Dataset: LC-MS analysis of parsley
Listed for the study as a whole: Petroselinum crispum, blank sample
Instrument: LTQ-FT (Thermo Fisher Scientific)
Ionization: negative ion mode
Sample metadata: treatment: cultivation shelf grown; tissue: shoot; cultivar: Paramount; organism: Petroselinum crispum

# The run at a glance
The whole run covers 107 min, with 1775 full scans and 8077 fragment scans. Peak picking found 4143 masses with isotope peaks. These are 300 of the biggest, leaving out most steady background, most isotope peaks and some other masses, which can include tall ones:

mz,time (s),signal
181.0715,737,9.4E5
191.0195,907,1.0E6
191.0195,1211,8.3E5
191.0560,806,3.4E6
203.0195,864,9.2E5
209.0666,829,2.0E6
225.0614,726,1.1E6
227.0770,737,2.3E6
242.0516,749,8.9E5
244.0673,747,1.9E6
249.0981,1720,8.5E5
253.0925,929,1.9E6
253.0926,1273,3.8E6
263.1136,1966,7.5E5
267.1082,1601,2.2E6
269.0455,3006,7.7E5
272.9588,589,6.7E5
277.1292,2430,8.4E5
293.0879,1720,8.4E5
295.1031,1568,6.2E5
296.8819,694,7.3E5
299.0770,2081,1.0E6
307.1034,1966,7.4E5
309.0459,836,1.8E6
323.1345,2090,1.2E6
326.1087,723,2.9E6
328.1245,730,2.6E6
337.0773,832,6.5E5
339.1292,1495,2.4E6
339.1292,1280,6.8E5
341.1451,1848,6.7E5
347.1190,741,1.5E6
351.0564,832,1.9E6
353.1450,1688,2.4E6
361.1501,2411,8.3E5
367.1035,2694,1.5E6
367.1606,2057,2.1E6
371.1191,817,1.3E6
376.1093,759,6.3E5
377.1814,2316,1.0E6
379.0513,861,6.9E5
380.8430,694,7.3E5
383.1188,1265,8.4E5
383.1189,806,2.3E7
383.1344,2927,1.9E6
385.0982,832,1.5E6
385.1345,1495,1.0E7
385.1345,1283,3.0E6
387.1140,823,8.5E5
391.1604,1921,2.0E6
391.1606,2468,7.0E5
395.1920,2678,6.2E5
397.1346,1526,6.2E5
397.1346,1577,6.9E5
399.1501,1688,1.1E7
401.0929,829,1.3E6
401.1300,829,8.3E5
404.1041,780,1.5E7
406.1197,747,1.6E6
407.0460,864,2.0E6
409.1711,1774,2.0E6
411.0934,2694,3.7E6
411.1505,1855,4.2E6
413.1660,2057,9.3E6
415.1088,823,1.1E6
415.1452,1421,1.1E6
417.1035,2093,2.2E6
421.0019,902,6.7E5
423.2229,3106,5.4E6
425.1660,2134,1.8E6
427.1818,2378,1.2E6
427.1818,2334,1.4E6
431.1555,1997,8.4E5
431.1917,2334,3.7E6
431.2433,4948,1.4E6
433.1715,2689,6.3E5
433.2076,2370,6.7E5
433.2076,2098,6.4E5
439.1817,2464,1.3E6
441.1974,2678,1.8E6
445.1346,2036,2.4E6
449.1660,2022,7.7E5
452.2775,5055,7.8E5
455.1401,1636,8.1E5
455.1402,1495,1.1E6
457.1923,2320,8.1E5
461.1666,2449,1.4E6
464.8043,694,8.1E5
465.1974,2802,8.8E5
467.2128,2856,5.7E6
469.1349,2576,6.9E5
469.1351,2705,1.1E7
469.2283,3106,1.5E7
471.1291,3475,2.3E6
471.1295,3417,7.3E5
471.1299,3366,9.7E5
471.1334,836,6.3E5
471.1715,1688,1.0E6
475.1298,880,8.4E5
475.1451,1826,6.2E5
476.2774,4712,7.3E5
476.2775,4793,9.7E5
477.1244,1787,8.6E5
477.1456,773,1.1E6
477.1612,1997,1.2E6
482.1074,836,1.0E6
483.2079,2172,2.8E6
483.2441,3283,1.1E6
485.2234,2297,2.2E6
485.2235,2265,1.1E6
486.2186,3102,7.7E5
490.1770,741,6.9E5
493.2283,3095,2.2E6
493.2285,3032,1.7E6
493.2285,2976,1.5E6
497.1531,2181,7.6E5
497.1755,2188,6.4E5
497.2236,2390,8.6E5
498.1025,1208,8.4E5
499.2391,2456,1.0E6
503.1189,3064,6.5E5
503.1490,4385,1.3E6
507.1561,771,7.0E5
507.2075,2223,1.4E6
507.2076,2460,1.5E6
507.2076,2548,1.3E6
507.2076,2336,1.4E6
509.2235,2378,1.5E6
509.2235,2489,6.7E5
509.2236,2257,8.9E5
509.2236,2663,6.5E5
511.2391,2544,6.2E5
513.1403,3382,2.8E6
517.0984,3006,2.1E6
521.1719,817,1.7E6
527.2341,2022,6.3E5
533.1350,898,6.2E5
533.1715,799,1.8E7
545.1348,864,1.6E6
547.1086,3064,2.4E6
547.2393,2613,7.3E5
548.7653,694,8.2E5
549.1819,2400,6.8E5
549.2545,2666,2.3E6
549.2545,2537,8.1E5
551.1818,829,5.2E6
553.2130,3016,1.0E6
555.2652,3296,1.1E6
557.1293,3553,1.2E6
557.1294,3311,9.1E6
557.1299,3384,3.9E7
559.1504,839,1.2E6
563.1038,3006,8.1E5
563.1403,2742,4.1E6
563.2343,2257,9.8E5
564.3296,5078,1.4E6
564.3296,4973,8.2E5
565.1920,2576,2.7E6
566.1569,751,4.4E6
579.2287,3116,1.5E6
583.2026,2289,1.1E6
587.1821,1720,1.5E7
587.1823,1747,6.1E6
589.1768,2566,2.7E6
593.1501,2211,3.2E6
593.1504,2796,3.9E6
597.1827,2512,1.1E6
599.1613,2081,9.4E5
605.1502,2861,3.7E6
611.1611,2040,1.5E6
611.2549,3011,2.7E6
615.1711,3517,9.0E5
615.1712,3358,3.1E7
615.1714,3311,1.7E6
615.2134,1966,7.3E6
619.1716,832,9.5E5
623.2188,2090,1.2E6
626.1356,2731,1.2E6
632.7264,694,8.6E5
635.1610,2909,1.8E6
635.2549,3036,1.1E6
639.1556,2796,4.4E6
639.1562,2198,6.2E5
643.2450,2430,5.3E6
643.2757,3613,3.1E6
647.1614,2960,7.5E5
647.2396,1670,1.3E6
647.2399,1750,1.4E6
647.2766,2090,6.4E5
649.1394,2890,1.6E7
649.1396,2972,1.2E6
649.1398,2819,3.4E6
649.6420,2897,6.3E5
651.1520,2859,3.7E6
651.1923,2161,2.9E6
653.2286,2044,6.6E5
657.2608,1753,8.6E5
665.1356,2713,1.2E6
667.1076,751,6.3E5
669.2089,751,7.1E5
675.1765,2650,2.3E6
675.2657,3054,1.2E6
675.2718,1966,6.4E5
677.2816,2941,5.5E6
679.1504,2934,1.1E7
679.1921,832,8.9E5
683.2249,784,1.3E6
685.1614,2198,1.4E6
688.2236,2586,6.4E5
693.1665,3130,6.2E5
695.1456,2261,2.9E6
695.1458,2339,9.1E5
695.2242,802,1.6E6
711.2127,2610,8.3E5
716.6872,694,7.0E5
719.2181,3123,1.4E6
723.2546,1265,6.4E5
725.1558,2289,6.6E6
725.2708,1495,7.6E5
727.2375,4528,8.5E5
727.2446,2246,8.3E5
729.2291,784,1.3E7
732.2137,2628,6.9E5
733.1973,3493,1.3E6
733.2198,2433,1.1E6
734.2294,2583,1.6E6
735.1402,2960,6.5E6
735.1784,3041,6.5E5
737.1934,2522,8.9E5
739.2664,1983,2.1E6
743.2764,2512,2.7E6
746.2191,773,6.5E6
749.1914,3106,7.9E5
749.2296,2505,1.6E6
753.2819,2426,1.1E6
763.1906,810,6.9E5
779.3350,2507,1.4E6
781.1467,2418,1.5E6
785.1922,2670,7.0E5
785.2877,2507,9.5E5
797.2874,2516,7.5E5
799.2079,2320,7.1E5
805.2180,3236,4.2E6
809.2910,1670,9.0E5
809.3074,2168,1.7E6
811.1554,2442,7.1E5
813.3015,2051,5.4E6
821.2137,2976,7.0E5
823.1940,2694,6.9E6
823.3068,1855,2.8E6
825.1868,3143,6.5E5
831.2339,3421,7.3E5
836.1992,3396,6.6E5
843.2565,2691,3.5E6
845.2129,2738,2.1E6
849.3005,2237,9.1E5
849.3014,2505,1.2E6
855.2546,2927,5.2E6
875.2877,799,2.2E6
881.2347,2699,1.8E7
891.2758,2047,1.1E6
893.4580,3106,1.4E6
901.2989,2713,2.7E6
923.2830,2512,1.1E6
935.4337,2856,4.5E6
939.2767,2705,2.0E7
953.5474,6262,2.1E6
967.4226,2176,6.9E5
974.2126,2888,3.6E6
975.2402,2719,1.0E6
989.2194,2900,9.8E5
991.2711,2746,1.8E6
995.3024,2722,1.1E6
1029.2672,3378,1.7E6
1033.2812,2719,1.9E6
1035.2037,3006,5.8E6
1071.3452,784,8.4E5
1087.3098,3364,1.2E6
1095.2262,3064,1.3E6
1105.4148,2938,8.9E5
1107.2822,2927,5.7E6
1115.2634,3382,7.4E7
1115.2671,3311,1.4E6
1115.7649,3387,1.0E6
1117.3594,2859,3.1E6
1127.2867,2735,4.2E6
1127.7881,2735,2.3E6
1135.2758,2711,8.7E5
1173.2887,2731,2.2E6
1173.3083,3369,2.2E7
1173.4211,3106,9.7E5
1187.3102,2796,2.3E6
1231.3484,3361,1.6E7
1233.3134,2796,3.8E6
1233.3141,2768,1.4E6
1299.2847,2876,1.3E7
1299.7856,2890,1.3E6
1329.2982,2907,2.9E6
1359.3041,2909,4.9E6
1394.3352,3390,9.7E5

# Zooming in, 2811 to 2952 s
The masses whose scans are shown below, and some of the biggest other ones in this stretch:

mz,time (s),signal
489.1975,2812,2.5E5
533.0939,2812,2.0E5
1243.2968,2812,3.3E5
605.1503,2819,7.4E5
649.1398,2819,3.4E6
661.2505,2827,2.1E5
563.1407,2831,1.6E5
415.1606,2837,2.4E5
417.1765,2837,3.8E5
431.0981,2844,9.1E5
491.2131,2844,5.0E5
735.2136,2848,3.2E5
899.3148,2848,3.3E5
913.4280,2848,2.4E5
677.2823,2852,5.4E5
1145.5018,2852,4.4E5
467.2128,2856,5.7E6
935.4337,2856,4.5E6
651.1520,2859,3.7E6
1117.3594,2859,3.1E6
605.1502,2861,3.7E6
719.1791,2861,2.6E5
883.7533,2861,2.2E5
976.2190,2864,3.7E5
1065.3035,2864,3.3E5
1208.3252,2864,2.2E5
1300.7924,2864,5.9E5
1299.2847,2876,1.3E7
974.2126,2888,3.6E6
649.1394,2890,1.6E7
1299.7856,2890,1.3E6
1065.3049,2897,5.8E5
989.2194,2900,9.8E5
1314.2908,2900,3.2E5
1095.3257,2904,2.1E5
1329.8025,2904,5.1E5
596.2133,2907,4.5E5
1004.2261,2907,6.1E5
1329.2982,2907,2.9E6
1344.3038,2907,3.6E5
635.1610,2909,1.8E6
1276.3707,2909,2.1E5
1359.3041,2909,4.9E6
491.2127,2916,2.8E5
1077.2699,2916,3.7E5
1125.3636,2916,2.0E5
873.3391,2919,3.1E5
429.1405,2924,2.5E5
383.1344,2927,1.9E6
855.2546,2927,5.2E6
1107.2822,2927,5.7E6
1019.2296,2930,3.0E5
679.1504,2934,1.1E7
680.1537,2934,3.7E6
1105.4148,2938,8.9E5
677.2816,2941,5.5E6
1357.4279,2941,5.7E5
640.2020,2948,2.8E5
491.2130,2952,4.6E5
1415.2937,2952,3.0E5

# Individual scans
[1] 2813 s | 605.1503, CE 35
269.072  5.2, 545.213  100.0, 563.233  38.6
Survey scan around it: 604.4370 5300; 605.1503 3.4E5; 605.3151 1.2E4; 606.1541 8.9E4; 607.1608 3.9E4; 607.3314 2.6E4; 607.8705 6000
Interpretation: The ion is C28H29O15-. This scan alone may not settle the call. Some main peaks are unassigned, so the spectrum may be mixed.

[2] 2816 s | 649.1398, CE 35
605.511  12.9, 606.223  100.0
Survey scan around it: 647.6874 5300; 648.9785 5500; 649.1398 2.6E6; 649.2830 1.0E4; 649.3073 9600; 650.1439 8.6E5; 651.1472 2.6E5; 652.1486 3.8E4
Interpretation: Ion formula probably C29H29O17-. This scan alone may not settle the call. Some main peaks are unassigned, so the spectrum may be mixed.

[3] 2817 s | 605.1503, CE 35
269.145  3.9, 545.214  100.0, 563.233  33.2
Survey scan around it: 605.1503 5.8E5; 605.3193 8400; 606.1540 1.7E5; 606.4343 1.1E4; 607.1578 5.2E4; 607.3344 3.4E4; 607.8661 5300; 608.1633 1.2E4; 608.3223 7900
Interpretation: The ion is C28H29O15-. This scan alone may not settle the call. Some main peaks are unassigned, so the spectrum may be mixed.

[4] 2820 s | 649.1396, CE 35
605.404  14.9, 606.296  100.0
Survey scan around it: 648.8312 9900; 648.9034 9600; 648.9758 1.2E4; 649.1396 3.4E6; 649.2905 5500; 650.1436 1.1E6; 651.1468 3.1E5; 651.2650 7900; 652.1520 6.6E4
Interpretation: Ion formula probably C29H29O17-. This scan alone may not settle the call. Some main peaks are unassigned, so the spectrum may be mixed.

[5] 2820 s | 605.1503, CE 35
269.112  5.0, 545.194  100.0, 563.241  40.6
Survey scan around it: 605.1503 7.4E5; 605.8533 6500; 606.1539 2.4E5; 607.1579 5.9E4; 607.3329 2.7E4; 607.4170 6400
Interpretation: The ion is C28H29O15-. This scan alone may not settle the call. Some main peaks are unassigned, so the spectrum may be mixed.

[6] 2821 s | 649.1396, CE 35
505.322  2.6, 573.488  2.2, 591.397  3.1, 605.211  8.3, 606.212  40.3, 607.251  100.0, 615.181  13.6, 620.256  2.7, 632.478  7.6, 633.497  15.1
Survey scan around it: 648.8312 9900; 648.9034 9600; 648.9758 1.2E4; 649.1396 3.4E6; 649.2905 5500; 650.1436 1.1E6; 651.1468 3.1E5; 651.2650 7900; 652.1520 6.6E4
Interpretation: Ion formula probably C29H29O17-. This scan alone may not settle the call. Some main peaks are unassigned, so the spectrum may be mixed.

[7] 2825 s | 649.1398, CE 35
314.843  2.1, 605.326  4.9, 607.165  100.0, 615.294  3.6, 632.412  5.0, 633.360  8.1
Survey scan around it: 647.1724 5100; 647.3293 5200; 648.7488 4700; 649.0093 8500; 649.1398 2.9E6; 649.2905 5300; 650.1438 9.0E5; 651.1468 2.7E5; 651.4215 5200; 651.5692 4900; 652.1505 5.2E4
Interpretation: Ion formula probably C29H29O17-. This scan alone may not settle the call. Some main peaks are unassigned, so the spectrum may be mixed.

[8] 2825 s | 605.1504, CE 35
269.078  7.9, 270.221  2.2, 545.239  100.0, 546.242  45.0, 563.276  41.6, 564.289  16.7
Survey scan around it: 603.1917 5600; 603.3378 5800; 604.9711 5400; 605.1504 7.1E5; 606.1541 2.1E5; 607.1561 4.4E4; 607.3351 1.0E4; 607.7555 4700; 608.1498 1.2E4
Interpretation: The ion is C28H29O15-. This scan alone may not settle the call. Some main peaks are unassigned, so the spectrum may be mixed.

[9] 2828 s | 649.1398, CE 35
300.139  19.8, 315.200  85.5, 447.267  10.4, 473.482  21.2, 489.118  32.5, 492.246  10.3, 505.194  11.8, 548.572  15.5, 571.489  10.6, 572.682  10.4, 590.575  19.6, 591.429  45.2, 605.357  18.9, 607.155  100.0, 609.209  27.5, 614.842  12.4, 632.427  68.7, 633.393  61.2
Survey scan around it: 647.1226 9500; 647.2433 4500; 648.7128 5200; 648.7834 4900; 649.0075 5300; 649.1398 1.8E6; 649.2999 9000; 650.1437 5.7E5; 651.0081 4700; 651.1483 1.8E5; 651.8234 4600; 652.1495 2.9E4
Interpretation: Ion formula probably C29H29O17-. This scan alone may not settle the call. Some main peaks are unassigned, so the spectrum may be mixed.

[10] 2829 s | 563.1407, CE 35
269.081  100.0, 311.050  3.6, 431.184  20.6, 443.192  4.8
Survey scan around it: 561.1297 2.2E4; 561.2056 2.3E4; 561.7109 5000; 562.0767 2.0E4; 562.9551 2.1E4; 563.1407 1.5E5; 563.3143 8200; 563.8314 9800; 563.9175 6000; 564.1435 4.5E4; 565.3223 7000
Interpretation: The ion is C26H27O14-.
Structure candidates for C25H26O12 [M+HCOO]-, most likely first: 6'-Malonyl-3-Glu Medicarpin (NMR), COc1ccc2c(c1)OC1c3ccc(OC4OC(COC(=O)CC(=O)O)C(O)C(O)C4O)cc3OCC21 0.31; other 0.69
Assigned peaks: 269.081 C16H13O4-

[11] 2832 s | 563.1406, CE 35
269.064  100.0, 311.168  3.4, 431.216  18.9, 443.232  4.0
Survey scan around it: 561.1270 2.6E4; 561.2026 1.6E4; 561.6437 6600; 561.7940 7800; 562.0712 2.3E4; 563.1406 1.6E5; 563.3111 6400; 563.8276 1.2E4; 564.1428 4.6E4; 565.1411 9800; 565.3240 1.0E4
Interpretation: Ion formula probably C26H27O14-. This scan alone may not settle the call. Some main peaks are unassigned, so the spectrum may be mixed.

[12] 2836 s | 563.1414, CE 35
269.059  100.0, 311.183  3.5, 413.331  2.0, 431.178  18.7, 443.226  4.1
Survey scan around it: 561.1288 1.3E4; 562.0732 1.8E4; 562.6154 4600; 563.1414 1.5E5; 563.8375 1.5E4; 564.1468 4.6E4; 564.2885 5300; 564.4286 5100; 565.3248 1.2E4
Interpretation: Ion formula probably C26H27O14-. Another ion of the same compound would help confirm this.

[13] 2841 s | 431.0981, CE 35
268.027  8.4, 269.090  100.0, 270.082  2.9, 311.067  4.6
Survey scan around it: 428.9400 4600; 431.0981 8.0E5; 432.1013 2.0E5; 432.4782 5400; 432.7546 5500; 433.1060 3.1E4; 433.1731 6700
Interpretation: The ion is C21H19O10-. This scan alone may not settle the call.

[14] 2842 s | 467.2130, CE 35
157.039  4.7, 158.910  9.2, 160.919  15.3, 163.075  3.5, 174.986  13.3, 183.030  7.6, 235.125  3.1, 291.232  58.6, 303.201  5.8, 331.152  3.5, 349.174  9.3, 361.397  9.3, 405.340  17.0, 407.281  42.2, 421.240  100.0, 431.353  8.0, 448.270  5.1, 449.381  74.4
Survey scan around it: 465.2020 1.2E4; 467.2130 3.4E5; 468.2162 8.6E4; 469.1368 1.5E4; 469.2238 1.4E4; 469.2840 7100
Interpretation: Ion formula probably C20H35O12-. This scan alone may not settle the call. Some main peaks are unassigned, so the spectrum may be mixed.

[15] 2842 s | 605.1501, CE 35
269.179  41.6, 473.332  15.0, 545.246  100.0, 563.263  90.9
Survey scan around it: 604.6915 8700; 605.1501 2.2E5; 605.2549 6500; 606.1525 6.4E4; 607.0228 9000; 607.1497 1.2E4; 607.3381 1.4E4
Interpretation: The ion is C28H29O15-. This scan alone may not settle the call. Some main peaks are unassigned, so the spectrum may be mixed.

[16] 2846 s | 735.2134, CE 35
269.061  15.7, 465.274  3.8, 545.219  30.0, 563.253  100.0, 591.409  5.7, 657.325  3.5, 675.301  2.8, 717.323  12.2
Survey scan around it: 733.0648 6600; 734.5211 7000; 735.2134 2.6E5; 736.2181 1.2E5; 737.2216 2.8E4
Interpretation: Candidate ion formulas, none certain: C26H45N2O18P2- 0.09. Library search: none.

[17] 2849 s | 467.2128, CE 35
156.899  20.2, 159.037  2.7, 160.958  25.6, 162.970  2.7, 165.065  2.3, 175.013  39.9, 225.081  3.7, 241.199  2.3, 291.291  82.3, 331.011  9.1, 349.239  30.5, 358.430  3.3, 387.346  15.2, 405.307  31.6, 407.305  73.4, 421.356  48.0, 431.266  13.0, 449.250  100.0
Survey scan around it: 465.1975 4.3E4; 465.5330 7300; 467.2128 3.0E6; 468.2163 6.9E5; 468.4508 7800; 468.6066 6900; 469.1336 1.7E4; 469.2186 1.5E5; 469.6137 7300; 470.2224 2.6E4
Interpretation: Ion formula probably C20H35O12-. This scan alone may not settle the call. Some main peaks are unassigned, so the spectrum may be mixed.

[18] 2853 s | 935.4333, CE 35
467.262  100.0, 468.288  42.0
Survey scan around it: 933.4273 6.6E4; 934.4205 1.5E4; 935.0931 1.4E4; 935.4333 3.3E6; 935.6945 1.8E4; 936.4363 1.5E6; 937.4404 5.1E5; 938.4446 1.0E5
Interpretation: Ion formula probably C40H71O24-. Another ion of the same compound would help confirm this.

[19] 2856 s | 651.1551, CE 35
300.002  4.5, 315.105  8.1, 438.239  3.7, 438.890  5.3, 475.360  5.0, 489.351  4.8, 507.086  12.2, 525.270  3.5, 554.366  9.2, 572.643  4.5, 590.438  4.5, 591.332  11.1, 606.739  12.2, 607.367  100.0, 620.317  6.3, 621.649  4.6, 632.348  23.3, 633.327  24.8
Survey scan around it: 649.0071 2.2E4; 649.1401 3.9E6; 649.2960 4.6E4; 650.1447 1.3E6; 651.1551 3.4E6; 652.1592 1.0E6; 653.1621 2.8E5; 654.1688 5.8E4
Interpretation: The ion is C29H31O17-. Another ion of the same compound would help confirm this. Some main peaks are unassigned, so the spectrum may be mixed.

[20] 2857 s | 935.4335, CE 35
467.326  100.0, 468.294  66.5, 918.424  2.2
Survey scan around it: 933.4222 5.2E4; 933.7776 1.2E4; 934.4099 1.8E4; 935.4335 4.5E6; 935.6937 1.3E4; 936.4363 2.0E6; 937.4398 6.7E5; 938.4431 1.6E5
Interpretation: Ion formula probably C40H71O24-. Another ion of the same compound would help confirm this.

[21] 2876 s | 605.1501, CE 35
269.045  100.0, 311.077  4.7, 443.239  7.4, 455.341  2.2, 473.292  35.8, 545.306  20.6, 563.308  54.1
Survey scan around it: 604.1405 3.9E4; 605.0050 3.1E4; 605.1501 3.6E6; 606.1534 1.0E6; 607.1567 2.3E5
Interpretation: Ion formula probably C28H29O15-. This scan alone may not settle the call. Some main peaks are unassigned, so the spectrum may be mixed.

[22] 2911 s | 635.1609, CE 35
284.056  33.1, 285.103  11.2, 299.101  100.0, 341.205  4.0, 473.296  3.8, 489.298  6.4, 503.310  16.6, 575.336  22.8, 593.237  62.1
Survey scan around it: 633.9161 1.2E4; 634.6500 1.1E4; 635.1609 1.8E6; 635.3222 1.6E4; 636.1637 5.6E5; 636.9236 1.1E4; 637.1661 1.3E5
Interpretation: The ion is C29H31O16-. This scan alone may not settle the call.

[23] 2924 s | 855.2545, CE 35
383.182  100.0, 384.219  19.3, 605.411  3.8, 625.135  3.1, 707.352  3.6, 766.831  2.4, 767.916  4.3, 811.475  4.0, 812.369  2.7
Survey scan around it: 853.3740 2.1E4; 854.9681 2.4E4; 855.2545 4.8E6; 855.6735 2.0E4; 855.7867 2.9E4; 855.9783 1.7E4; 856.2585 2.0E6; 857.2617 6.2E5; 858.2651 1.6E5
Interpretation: Ion formula probably C38H47O22-. This scan alone may not settle the call.
Assigned peaks: 383.182 C30H23-

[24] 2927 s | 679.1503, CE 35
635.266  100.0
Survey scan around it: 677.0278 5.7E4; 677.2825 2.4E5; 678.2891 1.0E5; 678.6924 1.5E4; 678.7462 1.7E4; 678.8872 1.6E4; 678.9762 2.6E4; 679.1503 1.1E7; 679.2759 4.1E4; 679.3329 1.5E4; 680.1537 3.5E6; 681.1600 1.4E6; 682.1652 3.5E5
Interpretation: The ion is C30H31O18-. This scan alone may not settle the call. Some main peaks are unassigned, so the spectrum may be mixed.

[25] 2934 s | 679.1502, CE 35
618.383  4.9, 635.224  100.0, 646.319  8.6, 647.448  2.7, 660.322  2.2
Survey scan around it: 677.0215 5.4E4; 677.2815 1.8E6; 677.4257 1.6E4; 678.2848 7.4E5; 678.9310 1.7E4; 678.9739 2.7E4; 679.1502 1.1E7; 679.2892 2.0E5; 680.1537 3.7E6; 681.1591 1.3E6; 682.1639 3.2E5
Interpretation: The ion is C30H31O18-. This scan alone may not settle the call. Some main peaks are unassigned, so the spectrum may be mixed.

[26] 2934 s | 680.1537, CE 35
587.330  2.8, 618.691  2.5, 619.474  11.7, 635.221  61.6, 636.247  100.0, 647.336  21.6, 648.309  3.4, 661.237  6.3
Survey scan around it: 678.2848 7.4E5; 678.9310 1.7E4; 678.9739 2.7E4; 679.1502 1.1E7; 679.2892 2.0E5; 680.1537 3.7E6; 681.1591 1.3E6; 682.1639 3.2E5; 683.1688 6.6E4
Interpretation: The ion is C30H31O18-. The selected precursor is its M+1 isotope peak.

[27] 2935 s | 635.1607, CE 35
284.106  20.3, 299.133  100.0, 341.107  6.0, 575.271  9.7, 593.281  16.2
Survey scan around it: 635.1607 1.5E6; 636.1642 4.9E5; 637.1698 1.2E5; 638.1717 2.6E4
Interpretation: Ion formula probably C29H31O16-. This scan alone may not settle the call.

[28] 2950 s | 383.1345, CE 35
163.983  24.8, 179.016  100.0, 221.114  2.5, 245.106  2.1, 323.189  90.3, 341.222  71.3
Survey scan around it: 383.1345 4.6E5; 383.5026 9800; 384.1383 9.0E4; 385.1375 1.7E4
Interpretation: Ion formula probably C18H23O9-. This scan alone may not settle the call. Some main peaks are unassigned, so the spectrum may be mixed.

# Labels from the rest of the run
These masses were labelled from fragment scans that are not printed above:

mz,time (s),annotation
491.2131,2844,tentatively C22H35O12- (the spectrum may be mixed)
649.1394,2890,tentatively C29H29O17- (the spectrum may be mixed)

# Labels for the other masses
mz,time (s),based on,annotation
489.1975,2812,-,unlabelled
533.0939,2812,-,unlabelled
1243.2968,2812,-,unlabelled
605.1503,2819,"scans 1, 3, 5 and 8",probably C28H29O15- (the spectrum may be mixed)
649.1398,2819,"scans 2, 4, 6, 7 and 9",tentatively C29H29O17- (the spectrum may be mixed)
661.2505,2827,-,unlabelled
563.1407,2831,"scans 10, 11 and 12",C26H27O14-
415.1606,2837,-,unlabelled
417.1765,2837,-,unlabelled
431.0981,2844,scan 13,probably C21H19O10-
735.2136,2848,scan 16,unlabelled
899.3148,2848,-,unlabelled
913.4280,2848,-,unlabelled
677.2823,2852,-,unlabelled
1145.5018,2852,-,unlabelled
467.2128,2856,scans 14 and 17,tentatively C20H35O12- (the spectrum may be mixed)
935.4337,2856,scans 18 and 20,tentatively C40H71O24-
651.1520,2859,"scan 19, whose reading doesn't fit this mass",unlabelled
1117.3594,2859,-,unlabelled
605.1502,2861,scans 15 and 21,probably C28H29O15- (the spectrum may be mixed)
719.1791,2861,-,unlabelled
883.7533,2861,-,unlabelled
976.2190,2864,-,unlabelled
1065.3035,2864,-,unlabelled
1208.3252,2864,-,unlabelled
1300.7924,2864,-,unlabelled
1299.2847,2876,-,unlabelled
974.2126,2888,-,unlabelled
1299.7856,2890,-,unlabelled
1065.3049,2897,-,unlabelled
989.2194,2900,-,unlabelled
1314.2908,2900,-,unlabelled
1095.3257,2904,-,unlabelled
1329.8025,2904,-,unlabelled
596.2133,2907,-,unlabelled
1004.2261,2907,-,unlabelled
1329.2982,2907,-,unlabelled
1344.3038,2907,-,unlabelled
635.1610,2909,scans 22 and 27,probably C29H31O16-
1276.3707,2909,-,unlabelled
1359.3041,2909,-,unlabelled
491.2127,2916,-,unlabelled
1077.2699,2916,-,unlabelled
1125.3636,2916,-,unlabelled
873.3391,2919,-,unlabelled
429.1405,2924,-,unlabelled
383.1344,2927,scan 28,tentatively C18H23O9- (the spectrum may be mixed)
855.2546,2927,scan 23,tentatively C38H47O22-
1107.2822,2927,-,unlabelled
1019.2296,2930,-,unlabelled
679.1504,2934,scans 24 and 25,probably C30H31O18- (the spectrum may be mixed)
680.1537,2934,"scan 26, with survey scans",probably an isotope peak of 679.1504
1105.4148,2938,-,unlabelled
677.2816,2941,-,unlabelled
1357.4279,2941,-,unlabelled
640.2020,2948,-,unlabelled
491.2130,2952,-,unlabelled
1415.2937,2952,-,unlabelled